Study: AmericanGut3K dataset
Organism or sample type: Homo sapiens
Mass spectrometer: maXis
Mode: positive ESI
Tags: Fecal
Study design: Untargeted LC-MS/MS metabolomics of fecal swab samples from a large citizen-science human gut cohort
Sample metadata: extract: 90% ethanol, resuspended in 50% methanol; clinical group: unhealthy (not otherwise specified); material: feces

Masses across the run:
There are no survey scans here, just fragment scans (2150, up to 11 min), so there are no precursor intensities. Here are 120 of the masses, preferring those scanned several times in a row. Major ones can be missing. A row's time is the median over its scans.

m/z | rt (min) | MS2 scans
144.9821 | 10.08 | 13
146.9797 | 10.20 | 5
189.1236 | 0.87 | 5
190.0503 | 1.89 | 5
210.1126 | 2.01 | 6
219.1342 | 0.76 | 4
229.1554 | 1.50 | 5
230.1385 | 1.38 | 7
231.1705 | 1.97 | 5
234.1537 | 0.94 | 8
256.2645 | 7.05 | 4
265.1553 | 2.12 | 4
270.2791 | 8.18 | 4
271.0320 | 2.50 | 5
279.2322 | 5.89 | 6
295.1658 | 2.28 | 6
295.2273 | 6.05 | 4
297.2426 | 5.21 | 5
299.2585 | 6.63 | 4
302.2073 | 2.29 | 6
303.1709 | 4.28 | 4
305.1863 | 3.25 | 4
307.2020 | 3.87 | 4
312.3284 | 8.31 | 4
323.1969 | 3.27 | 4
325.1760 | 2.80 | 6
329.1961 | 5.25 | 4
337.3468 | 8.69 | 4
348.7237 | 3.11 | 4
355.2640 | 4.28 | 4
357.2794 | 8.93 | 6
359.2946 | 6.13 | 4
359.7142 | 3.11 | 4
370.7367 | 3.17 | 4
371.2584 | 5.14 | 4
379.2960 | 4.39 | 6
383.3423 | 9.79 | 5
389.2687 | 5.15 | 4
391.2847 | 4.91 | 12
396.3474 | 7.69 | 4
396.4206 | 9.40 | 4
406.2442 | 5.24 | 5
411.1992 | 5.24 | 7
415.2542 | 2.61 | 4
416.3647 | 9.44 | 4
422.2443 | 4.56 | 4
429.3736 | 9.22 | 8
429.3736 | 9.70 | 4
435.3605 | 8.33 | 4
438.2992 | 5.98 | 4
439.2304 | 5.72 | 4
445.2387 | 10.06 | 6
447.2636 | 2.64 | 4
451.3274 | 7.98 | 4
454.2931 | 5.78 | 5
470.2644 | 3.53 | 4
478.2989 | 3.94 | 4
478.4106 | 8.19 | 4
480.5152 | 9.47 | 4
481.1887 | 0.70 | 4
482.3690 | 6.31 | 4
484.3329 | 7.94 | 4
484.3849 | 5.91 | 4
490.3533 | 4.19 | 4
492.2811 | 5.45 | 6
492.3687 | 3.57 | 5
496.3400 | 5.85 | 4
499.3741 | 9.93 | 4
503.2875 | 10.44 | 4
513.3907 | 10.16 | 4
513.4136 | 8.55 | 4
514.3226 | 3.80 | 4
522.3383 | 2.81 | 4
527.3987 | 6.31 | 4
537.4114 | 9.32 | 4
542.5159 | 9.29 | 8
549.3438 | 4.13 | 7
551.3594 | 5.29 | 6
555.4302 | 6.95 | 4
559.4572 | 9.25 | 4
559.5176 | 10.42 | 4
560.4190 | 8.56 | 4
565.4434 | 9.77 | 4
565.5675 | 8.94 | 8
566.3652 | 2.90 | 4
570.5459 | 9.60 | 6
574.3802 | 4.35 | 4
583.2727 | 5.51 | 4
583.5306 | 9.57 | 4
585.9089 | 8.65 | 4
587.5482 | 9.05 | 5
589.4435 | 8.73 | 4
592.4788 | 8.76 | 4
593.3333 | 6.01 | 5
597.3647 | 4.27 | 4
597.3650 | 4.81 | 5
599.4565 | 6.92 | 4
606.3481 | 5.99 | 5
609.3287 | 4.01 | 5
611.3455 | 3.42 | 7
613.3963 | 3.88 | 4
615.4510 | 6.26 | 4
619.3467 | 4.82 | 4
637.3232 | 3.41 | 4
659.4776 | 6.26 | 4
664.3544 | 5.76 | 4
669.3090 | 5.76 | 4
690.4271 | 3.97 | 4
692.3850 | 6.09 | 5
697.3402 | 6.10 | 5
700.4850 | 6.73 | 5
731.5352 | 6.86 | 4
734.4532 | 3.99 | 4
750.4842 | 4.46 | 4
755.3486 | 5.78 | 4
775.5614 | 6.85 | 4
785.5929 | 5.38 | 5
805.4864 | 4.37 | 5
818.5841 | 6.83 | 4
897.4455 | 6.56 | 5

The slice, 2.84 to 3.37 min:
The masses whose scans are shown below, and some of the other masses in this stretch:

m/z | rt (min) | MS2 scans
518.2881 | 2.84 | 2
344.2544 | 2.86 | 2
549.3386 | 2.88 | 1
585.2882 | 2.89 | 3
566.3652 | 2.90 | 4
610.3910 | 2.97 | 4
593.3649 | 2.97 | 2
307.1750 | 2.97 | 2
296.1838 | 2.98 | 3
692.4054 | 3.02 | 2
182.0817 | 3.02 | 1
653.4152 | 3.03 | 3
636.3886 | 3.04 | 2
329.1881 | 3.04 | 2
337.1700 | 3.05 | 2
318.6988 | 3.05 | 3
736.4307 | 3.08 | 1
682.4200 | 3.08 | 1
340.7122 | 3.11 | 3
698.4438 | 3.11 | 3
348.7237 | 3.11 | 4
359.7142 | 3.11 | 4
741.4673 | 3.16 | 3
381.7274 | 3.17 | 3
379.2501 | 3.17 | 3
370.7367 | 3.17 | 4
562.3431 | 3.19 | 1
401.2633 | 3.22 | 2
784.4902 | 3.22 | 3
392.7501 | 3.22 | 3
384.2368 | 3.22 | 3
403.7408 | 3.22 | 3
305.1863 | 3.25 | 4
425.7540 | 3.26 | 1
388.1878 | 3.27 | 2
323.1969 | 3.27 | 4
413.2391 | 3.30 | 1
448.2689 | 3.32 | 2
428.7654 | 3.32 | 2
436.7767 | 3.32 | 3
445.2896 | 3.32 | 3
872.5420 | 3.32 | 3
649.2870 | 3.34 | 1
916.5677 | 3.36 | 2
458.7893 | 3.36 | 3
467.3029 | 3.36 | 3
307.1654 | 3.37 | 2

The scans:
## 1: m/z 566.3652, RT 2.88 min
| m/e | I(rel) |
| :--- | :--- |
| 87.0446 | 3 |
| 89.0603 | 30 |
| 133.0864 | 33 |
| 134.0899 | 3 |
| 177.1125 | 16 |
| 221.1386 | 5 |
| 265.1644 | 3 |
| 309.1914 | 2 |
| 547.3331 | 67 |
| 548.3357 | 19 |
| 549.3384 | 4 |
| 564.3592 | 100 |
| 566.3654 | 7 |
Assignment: Low-mass fragments fit 133.0864 C6H13O3+, 89.0603 C4H9O2+. No confident formula. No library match.

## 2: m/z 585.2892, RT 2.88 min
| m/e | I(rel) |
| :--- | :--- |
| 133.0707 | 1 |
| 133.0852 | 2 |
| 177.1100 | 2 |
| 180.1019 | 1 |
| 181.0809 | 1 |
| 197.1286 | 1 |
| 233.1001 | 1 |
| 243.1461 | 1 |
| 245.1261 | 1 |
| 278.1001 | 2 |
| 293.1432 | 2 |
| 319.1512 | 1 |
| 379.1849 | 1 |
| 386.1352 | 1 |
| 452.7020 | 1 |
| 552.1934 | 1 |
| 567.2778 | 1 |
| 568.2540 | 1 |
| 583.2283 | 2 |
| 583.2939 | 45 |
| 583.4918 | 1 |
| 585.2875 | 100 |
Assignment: Ion formula probably C24H50KO13+. This scan alone may not settle the call.

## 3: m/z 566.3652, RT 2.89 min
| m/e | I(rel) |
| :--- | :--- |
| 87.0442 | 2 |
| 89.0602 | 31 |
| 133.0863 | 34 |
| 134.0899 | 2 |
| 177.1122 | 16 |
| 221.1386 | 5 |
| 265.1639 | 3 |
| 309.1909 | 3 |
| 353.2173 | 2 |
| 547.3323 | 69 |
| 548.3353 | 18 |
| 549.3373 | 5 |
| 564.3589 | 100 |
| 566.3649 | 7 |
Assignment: Low-mass fragments fit 133.0863 C6H13O3+, 89.0602 C4H9O2+. No confident formula. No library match.

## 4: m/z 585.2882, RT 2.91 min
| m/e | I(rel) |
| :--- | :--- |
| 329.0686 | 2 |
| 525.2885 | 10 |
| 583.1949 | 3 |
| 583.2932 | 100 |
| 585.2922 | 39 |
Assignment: Ion formula probably C24H50KO13+. This scan alone may not settle the call. Much of the strong signal is not assigned to this ion.

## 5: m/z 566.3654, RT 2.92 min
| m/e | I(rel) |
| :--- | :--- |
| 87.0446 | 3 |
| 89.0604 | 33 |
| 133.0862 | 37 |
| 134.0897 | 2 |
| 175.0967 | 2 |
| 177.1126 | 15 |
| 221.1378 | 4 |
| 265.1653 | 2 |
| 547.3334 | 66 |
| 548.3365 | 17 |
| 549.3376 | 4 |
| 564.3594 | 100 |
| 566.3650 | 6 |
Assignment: Low-mass fragments fit 133.0862 C6H13O3+, 89.0604 C4H9O2+. No confident formula. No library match.

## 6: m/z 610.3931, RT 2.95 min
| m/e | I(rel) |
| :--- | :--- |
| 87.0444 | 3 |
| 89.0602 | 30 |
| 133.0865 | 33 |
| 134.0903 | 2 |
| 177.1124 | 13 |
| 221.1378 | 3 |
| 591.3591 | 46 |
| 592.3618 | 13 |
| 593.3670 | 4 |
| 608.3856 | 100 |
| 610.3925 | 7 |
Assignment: Low-mass fragments fit 133.0865 C6H13O3+, 89.0602 C4H9O2+. No confident formula. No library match.

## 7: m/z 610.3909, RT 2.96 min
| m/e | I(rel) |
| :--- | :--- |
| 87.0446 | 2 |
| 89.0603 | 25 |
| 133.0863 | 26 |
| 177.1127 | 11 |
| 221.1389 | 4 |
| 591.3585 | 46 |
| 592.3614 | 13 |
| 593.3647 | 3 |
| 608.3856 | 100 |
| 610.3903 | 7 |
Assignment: Low-mass fragments fit 133.0863 C6H13O3+, 89.0603 C4H9O2+. No confident formula. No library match.

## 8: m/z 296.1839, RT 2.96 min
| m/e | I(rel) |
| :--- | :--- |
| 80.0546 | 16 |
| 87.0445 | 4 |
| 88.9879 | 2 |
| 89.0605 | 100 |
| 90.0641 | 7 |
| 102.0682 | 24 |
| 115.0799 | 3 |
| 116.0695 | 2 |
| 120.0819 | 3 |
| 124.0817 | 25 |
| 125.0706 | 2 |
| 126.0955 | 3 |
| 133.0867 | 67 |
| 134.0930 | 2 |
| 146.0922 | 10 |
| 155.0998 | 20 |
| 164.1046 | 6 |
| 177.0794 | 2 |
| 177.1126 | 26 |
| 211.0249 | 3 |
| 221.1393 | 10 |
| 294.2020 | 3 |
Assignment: Ion formula probably C16H26NO4+. This scan alone may not settle the call. Confidence 0.75.
Assigned peaks:
  87.0445 C4H7O2+

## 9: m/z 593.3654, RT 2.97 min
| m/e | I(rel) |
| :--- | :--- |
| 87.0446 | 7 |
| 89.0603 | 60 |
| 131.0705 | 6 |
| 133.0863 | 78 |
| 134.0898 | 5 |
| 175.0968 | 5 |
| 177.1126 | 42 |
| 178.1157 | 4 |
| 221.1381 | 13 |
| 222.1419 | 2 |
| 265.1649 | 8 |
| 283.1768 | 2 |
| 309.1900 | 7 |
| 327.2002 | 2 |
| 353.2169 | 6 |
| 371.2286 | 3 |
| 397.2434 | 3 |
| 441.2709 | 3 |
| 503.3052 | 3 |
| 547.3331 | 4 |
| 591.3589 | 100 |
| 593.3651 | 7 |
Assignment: Low-mass fragments fit 133.0863 C6H13O3+, 131.0705 C6H11O3+, 89.0603 C4H9O2+, 87.0446 C4H7O2+. No confident formula. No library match.

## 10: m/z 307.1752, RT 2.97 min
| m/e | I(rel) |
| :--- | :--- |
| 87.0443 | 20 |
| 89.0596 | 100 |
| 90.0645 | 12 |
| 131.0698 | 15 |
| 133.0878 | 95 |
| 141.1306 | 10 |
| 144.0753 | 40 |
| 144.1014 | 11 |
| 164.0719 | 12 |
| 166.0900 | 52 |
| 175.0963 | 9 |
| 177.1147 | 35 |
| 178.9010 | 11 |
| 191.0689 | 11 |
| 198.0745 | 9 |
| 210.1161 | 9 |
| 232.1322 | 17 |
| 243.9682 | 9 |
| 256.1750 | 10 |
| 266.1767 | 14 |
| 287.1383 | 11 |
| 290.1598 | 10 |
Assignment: Low-mass fragments fit 89.0596 C4H9O2+, 87.0443 C4H7O2+. No confident formula. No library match.

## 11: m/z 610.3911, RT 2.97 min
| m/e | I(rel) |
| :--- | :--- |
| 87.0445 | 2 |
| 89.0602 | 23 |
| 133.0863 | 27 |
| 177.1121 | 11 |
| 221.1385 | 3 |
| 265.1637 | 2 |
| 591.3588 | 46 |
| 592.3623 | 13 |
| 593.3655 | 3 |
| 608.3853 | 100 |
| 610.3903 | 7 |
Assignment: Low-mass fragments fit 133.0863 C6H13O3+, 89.0602 C4H9O2+. No confident formula. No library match.

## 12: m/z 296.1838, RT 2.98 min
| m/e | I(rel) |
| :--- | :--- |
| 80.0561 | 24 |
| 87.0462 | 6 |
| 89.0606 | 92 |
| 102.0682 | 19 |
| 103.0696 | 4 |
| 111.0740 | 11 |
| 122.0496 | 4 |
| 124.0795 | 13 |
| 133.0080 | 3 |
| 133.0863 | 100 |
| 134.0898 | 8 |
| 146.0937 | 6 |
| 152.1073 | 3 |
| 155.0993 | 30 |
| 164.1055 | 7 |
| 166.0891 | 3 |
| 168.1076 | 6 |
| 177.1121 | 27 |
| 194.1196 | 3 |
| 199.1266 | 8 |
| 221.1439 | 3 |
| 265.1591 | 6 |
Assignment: Low-mass fragments fit 133.0863 C6H13O3+, 89.0606 C4H9O2+. No confident formula. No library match.

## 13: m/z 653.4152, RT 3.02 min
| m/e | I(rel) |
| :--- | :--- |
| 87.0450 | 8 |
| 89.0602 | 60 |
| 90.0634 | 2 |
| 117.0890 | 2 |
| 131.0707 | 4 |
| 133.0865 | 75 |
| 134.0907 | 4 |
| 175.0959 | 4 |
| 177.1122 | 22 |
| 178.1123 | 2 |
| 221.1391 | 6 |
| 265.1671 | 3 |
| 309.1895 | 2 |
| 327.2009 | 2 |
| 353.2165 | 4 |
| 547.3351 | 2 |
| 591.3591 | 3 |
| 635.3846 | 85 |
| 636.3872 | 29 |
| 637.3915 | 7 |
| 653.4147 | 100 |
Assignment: Low-mass fragments fit 133.0865 C6H13O3+, 89.0602 C4H9O2+, 87.0450 C4H7O2+. No confident formula. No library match.

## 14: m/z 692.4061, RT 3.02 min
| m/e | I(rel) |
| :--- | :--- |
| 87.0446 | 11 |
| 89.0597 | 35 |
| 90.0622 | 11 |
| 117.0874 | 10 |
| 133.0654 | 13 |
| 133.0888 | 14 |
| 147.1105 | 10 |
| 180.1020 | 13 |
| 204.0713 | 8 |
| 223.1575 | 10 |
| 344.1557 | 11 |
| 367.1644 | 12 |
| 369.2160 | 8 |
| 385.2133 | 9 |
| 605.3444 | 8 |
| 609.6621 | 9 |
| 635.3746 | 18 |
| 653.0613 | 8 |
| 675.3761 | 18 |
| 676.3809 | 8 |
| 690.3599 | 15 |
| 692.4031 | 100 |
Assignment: Low-mass fragments fit 89.0597 C4H9O2+, 87.0446 C4H7O2+. No confident formula. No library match.

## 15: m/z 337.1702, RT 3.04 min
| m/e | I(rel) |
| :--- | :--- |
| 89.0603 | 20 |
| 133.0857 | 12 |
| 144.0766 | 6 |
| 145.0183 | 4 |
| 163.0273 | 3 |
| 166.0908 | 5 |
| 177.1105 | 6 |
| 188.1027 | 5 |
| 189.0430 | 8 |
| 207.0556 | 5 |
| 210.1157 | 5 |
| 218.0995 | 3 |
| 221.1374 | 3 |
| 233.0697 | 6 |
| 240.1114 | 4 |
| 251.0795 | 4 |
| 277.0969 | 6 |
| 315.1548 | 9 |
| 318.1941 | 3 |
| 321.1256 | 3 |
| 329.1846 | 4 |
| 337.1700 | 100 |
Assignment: Low-mass fragments fit 144.0766 C5H10N3O2+, 89.0603 C4H9O2+. No confident formula. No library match.

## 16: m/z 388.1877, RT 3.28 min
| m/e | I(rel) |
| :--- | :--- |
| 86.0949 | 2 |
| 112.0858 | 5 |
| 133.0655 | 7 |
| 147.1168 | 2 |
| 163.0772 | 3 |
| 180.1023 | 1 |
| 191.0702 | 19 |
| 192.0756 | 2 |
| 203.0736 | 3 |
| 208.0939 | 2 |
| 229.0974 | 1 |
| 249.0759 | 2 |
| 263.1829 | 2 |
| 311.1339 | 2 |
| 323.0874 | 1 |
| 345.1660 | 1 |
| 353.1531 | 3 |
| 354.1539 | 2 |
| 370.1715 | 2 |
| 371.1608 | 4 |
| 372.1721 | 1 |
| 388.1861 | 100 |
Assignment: Neutral losses: NH3 to 371.1608. Low-mass fragments fit 147.1168 C11H15+. No confident formula. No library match.

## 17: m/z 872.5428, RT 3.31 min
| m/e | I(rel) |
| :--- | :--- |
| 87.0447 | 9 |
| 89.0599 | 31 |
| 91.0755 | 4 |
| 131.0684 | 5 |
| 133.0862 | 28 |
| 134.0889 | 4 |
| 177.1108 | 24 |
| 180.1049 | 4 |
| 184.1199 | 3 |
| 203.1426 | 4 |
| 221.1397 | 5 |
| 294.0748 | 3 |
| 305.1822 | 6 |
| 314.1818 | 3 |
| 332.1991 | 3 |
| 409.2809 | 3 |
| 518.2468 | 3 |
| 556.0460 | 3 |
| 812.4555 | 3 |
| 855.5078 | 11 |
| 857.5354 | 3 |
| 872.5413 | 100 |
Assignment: [M+NH4]+ of C38H78O20, probably OCCOCCOCCOCCOCCOCCOCCOCCOCCOCCOCCOCCOCCOCCOCCOCCOCCOCCOCCO. Confidence 0.72.
Structure candidates for C38H78O20 [M+NH4]+, most likely first:
  72% OCCOCCOCCOCCOCCOCCOCCOCCOCCOCCOCCOCCOCCOCCOCCOCCOCCOCCOCCO
  28% not listed
Assigned peaks:
  872.5413 C38H82NO20+ (precursor)
  409.2809 C20H41O8+
  314.1818 C12H28NO8+
  221.1397 C10H21O5+
  203.1426 C14H19O+
  133.0862 C6H13O3+
  91.0755 C4H11O2+
  89.0599 C4H9O2+
  87.0447 C4H7O2+

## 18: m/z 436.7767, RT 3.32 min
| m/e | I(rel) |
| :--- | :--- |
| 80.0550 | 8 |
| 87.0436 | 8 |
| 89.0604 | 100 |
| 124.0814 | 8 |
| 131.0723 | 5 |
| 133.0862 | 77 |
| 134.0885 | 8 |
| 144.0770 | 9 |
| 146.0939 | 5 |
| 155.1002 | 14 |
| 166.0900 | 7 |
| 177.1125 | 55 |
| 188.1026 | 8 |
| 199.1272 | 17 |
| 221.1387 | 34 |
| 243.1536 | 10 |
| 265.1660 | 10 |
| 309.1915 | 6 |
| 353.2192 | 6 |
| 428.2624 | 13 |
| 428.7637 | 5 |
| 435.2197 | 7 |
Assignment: Low-mass fragments fit 144.0770 C5H10N3O2+, 133.0862 C6H13O3+, 89.0604 C4H9O2+, 87.0436 C4H7O2+. No confident formula. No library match.

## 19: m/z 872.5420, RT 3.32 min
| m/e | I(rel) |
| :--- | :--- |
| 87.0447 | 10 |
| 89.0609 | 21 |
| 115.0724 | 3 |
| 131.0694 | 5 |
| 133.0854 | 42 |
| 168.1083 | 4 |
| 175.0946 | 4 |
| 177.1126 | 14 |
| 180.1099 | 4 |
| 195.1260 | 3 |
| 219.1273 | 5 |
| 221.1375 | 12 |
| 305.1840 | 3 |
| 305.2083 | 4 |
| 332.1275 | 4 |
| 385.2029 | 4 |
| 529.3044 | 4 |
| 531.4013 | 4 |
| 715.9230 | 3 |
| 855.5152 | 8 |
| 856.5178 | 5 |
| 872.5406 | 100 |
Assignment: [M+NH4]+ of C38H78O20, probably OCCOCCOCCOCCOCCOCCOCCOCCOCCOCCOCCOCCOCCOCCOCCOCCOCCOCCOCCO. Confidence 0.72.
Structure candidates for C38H78O20 [M+NH4]+, most likely first:
  72% OCCOCCOCCOCCOCCOCCOCCOCCOCCOCCOCCOCCOCCOCCOCCOCCOCCOCCOCCO
  28% not listed
Assigned peaks:
  872.5406 C38H82NO20+ (precursor)
  855.5152 C38H79O20+
  385.2029 C23H29O5+
  332.1275 C21H18NO3+
  177.1126 C8H17O4+
  133.0854 C6H13O3+
  89.0609 C4H9O2+
  87.0447 C4H7O2+

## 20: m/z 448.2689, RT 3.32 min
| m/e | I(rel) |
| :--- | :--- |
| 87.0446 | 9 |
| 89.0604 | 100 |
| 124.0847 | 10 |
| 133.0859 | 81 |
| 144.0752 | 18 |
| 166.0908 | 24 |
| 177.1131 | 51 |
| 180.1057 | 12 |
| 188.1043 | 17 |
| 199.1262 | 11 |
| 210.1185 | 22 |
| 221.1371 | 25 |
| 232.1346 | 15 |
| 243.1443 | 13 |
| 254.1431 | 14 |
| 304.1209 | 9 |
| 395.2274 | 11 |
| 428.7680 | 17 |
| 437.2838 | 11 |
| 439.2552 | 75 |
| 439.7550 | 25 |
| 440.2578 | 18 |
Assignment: Low-mass fragments fit 89.0604 C4H9O2+, 87.0446 C4H7O2+. No confident formula. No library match.

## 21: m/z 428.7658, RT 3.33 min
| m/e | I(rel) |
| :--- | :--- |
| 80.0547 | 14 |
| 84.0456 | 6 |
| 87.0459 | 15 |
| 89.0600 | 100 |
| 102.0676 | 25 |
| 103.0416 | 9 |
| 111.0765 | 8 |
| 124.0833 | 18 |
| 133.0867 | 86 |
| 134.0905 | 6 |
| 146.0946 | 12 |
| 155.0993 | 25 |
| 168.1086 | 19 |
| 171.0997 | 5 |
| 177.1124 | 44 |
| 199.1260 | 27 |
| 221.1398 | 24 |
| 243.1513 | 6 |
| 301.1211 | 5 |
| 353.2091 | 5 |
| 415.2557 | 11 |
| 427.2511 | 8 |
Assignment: Low-mass fragments fit 133.0867 C6H13O3+, 89.0600 C4H9O2+. No confident formula. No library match.

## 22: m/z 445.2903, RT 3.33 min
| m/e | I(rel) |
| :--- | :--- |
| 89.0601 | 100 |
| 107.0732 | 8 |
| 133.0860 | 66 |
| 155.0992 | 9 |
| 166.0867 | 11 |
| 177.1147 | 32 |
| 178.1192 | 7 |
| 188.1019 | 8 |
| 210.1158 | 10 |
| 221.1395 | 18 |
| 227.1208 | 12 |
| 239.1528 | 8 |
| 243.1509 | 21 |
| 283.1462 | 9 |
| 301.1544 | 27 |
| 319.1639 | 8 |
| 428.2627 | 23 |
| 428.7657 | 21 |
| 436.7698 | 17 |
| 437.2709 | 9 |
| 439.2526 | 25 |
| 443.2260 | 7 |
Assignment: Low-mass fragments fit 89.0601 C4H9O2+. No confident formula. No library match.

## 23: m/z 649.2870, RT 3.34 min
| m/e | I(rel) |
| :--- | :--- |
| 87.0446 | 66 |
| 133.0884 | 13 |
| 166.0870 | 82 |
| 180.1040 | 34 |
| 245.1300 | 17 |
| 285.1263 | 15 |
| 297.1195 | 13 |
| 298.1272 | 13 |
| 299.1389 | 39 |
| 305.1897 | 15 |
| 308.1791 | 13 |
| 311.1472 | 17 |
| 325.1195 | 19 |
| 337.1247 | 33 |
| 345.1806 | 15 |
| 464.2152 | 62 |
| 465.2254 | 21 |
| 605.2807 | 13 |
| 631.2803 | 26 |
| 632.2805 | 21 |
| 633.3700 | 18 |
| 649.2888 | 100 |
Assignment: Ion formula probably C34H41N4O9+. Confidence 0.59.
Assigned peaks:
  649.2888 C34H41N4O9+ (precursor)
  631.2803 C34H39N4O8+
  465.2254 C23H33N2O8+
  464.2152 C23H32N2O8+•
  345.1806 C19H25N2O4+
  325.1195 C18H17N2O4+
  311.1472 C11H23N2O8+
  308.1791 C21H24O2+•
  305.1897 C22H25O+
  299.1389 C17H19N2O3+
  285.1263 C19H15N3+•
  245.1300 C14H17N2O2+
  166.0870 C9H12NO2+
  87.0446 C4H7O2+

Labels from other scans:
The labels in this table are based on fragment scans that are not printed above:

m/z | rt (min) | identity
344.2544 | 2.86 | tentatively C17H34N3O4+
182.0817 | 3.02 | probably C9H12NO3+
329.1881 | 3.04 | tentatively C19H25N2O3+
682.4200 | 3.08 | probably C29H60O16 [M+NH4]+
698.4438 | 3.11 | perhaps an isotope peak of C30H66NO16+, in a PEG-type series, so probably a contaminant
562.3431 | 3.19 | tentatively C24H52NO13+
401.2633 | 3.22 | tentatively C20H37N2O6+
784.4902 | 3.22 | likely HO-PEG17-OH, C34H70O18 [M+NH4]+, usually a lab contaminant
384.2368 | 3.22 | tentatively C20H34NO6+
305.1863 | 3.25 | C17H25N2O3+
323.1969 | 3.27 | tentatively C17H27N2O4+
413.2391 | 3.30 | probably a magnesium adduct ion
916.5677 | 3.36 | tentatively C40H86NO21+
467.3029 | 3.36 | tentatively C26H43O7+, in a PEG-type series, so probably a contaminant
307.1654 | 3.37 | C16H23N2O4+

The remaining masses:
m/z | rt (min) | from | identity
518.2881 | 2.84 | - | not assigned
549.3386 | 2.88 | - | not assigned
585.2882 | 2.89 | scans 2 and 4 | tentatively C24H50KO13+
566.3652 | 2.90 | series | probably a PEG-type polymer or detergent, one of a series 44.026 Da apart in neutral mass
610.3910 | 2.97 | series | probably a PEG-type polymer or detergent, one of a series 44.026 Da apart in neutral mass
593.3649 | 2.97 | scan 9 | not assigned
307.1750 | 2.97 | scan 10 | not assigned
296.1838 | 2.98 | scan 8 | tentatively C16H26NO4+
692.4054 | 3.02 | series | probably a PEG-type polymer or detergent, one of a series 44.026 Da apart in neutral mass
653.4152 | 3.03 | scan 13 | not assigned
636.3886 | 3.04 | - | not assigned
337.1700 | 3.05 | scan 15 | not assigned
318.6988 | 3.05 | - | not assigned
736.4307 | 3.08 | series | probably a PEG-type polymer or detergent, one of a series 44.026 Da apart in neutral mass
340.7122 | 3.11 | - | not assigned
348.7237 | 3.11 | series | probably a PEG-type polymer or detergent, one of a series 44.026 Da apart in neutral mass
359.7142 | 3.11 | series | probably a PEG-type polymer or detergent, one of a series 44.026 Da apart in neutral mass
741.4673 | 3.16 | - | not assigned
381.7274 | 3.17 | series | probably a PEG-type polymer or detergent, one of a series 44.026 Da apart in neutral mass
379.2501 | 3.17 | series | probably a PEG-type polymer or detergent, one of a series 44.026 Da apart in neutral mass
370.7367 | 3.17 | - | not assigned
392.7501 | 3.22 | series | probably a PEG-type polymer or detergent, one of a series 44.026 Da apart in neutral mass
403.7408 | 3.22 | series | probably a PEG-type polymer or detergent, one of a series 44.026 Da apart in neutral mass
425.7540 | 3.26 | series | probably a PEG-type polymer or detergent, one of a series 44.026 Da apart in neutral mass
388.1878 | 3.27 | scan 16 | not assigned
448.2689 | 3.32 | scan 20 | not assigned
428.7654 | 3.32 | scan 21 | not assigned
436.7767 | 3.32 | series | probably a PEG-type polymer or detergent, one of a series 44.026 Da apart in neutral mass
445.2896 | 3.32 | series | probably a PEG-type polymer or detergent, one of a series 44.026 Da apart in neutral mass
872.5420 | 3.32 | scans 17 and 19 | likely OCCOCCOCCOCCOCCOCCOCCOCCOCCOCCOCCOCCOCCOCCOCCOCCOCCOCCOCCO, C38H78O20 [M+NH4]+, usually a lab contaminant
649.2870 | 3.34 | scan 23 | tentatively C34H41N4O9+
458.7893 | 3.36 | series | probably a PEG-type polymer or detergent, one of a series 44.026 Da apart in neutral mass